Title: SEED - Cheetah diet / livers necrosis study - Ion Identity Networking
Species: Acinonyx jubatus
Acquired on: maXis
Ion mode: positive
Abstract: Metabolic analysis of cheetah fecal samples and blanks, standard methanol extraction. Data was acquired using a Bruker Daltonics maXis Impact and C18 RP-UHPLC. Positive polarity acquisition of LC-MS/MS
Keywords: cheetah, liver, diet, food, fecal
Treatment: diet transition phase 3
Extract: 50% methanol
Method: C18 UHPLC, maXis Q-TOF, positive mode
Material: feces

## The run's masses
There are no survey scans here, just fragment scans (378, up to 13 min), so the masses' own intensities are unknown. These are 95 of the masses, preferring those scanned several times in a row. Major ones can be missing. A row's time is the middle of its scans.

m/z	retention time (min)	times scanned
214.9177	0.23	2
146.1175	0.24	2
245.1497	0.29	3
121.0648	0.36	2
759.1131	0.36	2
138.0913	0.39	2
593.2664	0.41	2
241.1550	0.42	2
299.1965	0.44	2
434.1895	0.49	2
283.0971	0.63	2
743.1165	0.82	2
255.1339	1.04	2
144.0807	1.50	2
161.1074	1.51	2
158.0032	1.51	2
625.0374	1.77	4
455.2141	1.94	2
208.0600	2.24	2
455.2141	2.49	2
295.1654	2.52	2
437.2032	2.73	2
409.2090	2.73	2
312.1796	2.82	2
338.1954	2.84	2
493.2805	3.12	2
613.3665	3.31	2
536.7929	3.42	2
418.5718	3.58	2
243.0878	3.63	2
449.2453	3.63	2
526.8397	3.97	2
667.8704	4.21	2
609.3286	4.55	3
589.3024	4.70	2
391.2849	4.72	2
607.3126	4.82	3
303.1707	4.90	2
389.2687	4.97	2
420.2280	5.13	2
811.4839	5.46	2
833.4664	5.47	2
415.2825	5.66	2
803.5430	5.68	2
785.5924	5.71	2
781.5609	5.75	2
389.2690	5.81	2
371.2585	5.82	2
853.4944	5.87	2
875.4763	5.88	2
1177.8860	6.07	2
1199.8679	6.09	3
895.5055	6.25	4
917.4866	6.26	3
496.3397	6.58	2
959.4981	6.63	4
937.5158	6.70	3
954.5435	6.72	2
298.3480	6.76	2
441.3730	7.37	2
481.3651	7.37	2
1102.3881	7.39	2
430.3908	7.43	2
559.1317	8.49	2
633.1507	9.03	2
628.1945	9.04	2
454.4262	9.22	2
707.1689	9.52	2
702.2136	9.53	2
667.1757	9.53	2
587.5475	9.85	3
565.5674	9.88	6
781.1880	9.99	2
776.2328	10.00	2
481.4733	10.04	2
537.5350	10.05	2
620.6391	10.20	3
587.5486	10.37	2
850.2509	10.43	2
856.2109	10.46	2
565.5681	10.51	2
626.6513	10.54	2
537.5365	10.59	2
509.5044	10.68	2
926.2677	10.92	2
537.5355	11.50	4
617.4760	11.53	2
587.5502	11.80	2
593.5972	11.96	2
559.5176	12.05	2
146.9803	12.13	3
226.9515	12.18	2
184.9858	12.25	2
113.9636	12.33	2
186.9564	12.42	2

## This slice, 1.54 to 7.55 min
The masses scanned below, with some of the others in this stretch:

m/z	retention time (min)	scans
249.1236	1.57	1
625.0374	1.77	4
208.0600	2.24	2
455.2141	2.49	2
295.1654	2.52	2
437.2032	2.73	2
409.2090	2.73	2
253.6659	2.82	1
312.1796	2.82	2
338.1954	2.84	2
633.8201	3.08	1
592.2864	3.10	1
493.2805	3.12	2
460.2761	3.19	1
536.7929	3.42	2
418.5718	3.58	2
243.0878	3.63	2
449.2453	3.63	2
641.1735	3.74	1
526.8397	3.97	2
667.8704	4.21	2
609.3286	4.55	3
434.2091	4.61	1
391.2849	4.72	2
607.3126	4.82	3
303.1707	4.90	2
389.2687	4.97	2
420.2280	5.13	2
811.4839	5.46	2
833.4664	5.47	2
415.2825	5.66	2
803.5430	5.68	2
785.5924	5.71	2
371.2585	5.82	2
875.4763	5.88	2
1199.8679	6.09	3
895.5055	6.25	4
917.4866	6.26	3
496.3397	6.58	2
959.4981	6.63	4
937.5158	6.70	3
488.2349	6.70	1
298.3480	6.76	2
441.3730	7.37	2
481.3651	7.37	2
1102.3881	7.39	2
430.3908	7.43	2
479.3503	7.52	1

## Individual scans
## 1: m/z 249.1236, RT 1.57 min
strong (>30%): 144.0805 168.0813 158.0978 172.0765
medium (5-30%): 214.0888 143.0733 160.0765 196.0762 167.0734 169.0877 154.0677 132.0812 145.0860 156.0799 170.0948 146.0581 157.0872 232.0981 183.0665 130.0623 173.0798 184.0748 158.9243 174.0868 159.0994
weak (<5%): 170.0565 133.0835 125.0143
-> C13H17N2O3+; most likely C13H16N2O3 as [M+H]+. No structure assigned. Estimated probability 0.81.
Ranked candidates for C13H16N2O3 [M+H]+: 2-amino-3-[2-(2-hydroxyethyl)-1H-indol-3-yl]propanoic acid, NC(Cc1c(CCO)[nH]c2ccccc12)C(=O)O: 0.26 | NC(CC12COCC1Nc1ccccc12)C(=O)O: 0.06 | NC(CC12CCOC1Nc1ccccc12)C(=O)O: 0.04 | NC(CC12OCCC1Nc1ccccc12)C(=O)O: 0.04 | something else: 0.60
Peak formulas, by exact mass: m/z 132.0812 C9H10N+ (loss of C4H7NO3) | m/z 143.0733 C10H9N+• | m/z 144.0805 C10H10N+ (loss of C3H7NO3) | m/z 156.0799 C11H10N+ (loss of C2H7NO3) | m/z 160.0765 C10H10NO+ (loss of C3H7NO2) | m/z 167.0734 C12H9N+• | m/z 168.0813 C12H10N+ | m/z 172.0765 C11H10NO+ (loss of C2H7NO2) | m/z 184.0748 C12H10NO+ | m/z 196.0762 C13H10NO+ (loss of 2 H2O + NH3)

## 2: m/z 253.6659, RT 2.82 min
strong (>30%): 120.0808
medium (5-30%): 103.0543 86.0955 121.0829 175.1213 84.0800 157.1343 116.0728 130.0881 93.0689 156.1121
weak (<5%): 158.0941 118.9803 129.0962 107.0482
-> Unassigned.

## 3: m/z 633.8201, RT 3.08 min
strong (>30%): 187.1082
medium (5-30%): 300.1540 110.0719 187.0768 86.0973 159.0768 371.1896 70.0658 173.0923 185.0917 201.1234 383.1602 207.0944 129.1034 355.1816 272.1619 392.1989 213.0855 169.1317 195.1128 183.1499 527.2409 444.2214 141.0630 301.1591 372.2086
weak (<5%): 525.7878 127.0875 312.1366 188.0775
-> By mass alone: 173.0923 C7H13N2O3+, 159.0768 C6H11N2O3+.

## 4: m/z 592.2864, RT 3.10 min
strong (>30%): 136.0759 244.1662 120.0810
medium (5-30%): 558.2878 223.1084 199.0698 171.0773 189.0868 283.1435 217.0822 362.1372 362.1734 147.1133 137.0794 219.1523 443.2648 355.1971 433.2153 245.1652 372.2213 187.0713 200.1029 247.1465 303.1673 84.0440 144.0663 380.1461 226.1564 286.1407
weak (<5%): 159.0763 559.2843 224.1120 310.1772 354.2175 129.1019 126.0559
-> By mass alone: 147.1133 C6H15N2O2+, 136.0759 C8H10NO+, 120.0810 C8H10N+, 84.0440 C4H6NO+. Possible markers: 136.0759 (tyrosine immonium), 120.0810 (phenylalanine immonium).

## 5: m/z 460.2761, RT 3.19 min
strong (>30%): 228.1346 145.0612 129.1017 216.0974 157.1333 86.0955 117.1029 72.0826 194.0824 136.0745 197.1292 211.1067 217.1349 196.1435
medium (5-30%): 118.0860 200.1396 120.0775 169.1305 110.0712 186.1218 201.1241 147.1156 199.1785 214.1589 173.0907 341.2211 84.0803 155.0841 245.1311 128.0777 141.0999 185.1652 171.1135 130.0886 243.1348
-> By mass alone: 157.1333 C8H17N2O+, 145.0612 C5H9N2O3+, 118.0860 C5H12NO2+, 110.0712 C5H8N3+, 84.0803 C5H10N+. Possible markers: 110.0712 (histidine immonium).

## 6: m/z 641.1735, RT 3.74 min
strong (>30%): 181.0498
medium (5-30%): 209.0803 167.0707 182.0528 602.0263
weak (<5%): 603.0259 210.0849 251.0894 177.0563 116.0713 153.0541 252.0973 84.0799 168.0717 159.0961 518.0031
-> C28H33O17+; most likely C28H32O17 as [M+H]+. No structure assigned. Another ion of the same compound would help confirm this. Estimated probability 0.70.
Peak formulas, by exact mass: m/z 167.0707 C9H11O3+ | m/z 181.0498 C9H9O4+ | m/z 209.0803 C11H13O4+

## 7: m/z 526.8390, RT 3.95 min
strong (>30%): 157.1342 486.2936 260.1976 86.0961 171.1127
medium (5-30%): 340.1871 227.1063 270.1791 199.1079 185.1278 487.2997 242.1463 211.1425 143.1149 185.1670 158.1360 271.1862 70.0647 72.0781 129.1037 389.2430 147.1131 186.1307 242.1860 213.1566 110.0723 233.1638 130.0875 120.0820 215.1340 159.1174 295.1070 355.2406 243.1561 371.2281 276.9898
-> By mass alone: 171.1127 C8H15N2O2+, 159.1174 C12H15+, 147.1131 C6H15N2O2+, 86.0961 C5H12N+, 70.0647 C4H8N+. Possible markers: 86.0961 (leucine or isoleucine immonium).

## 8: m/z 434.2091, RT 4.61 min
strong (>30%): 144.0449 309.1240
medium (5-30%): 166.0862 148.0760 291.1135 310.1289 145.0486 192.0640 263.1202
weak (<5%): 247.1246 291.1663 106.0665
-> C25H28N3O4+; most likely C25H27N3O4 as [M+H]+. No structure assigned. Estimated probability 0.80.
Peak formulas, by exact mass: m/z 144.0449 C9H6NO+ | m/z 148.0760 C9H10NO+ | m/z 166.0862 C9H12NO2+ | m/z 291.1135 C18H15N2O2+ (loss of C7H13NO2) | m/z 309.1240 C18H17N2O3+ (loss of C7H11NO)

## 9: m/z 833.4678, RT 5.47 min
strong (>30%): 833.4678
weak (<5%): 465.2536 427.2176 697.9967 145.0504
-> Tentative composition C43H70NaO14+. A better scan would help confirm this.

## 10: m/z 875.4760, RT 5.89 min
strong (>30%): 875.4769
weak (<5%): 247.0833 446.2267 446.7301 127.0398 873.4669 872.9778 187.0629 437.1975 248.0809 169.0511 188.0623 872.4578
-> Tentative composition C45H72NaO15+. A better scan would help confirm this.

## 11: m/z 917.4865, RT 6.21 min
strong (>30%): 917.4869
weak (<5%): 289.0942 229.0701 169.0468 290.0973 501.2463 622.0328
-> Tentative composition C47H74NaO16+. A better scan would help confirm this. Estimated probability 0.81.
Peak formulas, by exact mass: m/z 169.0468 C6H10NaO4+ | m/z 229.0701 C10H13O6+ | m/z 501.2463 C26H38NaO8+ | m/z 917.4869 C47H74NaO16+ precursor

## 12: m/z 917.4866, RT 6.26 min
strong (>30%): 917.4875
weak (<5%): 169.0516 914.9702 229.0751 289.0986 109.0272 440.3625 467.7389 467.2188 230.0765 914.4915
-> Tentative composition C47H74NaO16+. A better scan would help confirm this.

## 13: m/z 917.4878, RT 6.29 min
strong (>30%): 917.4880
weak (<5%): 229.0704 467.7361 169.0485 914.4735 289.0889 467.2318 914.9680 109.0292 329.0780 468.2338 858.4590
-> Tentative composition C47H74NaO16+. A better scan would help confirm this.

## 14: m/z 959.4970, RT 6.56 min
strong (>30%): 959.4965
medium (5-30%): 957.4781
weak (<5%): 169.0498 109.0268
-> C49H76NaO17+; most likely C49H76O17 as [M+Na]+. No structure assigned. Another ion of the same compound would help confirm this. Estimated probability 0.92.
Peak formulas, by exact mass: m/z 109.0268 C4H6NaO2+ | m/z 169.0498 C8H9O4+ | m/z 959.4965 C49H76NaO17+ precursor

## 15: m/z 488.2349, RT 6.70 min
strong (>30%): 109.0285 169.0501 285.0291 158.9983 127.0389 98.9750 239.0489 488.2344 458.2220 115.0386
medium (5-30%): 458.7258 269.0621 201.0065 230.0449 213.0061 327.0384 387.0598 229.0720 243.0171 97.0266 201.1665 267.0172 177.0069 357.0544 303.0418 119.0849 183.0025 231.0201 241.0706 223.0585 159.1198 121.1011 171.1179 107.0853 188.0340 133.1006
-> By mass alone: 127.0389 C6H7O3+, 121.1011 C9H13+, 115.0386 C5H7O3+, 109.0285 C6H5O2+, 107.0853 C8H11+.

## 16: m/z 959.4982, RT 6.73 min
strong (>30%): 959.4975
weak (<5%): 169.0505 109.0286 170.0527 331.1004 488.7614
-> Tentative composition C49H76NaO17+. A better scan would help confirm this. Estimated probability 0.83.
Peak formulas, by exact mass: m/z 109.0286 C6H5O2+ | m/z 169.0505 C8H9O4+ | m/z 331.1004 C12H20NaO9+ | m/z 959.4975 C49H76NaO17+ precursor

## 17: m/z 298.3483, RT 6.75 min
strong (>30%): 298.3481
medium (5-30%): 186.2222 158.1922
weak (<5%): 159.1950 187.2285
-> Composition C20H44N+; not identified further. A better scan would help confirm this.

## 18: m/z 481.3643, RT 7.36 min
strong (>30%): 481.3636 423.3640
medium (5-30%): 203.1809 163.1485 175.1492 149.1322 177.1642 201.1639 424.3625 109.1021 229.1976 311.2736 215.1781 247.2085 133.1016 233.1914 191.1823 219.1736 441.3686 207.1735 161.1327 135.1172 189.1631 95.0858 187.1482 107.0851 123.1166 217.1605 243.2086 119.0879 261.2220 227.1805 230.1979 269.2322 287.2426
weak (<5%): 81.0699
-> C30H50NaO3+; most likely C30H50O3 as [M+Na]+. No structure assigned. Estimated probability 0.83.
Peak formulas, by exact mass: m/z 81.0699 C6H9+ | m/z 95.0858 C7H11+ | m/z 107.0851 C8H11+ | m/z 109.1021 C8H13+ | m/z 123.1166 C9H15+ | m/z 133.1016 C10H13+ | m/z 135.1172 C10H15+ | m/z 149.1322 C11H17+ | m/z 161.1327 C12H17+ | m/z 163.1485 C12H19+ | m/z 175.1492 C13H19+ | m/z 177.1642 C13H21+ | m/z 187.1482 C14H19+ | m/z 189.1631 C14H21+ | m/z 201.1639 C15H21+ | m/z 207.1735 C14H23O+ | m/z 219.1736 C15H23O+ | m/z 261.2220 C18H29O+ | m/z 311.2736 C23H35+ (loss of C7H15NaO3) | m/z 481.3636 C30H50NaO3+ precursor

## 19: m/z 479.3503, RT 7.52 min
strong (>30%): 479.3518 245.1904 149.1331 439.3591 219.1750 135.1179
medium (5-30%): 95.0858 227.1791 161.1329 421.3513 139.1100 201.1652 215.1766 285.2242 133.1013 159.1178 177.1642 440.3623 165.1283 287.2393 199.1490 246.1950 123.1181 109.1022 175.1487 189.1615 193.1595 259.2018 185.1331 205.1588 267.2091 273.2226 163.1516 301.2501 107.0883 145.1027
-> By mass alone: 161.1329 C12H17+, 149.1331 C11H17+, 133.1013 C10H13+, 95.0858 C7H11+.

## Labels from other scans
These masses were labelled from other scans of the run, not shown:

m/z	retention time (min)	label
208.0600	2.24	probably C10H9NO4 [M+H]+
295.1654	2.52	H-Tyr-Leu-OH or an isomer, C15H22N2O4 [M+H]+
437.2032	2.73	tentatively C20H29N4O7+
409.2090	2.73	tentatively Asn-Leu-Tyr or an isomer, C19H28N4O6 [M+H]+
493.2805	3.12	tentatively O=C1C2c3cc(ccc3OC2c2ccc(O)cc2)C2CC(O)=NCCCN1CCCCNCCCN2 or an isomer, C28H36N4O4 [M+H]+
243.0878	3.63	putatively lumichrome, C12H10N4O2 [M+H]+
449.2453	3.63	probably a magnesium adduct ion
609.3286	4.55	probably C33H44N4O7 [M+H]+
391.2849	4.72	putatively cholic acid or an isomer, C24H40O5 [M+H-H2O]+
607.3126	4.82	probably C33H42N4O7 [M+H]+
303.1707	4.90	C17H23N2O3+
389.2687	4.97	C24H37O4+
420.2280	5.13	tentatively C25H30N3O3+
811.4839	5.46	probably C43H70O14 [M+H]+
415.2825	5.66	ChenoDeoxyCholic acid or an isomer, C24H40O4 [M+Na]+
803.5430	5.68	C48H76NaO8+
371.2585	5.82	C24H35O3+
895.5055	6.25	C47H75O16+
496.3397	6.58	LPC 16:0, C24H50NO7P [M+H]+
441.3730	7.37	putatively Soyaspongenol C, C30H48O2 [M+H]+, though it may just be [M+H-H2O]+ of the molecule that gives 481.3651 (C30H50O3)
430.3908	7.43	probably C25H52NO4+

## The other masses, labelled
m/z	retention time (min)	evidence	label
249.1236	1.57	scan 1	probably C13H16N2O3 [M+H]+
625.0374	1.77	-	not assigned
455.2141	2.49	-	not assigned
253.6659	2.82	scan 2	not assigned
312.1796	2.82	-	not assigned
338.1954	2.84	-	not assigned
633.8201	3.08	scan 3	not assigned
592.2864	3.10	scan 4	not assigned
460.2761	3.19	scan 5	not assigned
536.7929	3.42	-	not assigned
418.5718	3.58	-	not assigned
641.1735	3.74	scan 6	probably C28H32O17 [M+H]+
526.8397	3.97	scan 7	not assigned
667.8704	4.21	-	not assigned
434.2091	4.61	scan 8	probably C25H27N3O4 [M+H]+
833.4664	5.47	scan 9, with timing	probably [M+Na]+ of the molecule that gives 811.4839 (C43H70O14)
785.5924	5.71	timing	probably [2M+H]+ of the molecule that gives 415.2825 (ChenoDeoxyCholic acid or an isomer)
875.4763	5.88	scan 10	tentatively C45H72NaO15+
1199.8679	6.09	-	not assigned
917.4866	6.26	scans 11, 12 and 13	tentatively C47H74NaO16+
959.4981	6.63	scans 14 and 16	probably C49H76O17 [M+Na]+
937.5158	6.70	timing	probably [M+H]+ of the molecule that gives 959.4981 (C49H76O17)
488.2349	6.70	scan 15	not assigned
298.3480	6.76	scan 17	probably C20H44N+
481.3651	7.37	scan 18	probably C30H50O3 [M+Na]+
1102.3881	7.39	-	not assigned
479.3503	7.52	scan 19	not assigned

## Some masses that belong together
- At 5.46 min, 2 masses probably come from one molecule, C43H70O14: 811.4839 [M+H]+ and 833.4664 [M+Na]+.
- At 5.66 min, 2 masses probably come from one molecule, ChenoDeoxyCholic acid or an isomer (C24H40O4): 415.2825 [M+Na]+ and 785.5924 [2M+H]+.
- At 6.63 min, 2 masses probably come from one molecule, C49H76O17: 959.4981 [M+Na]+ and 937.5158 [M+H]+.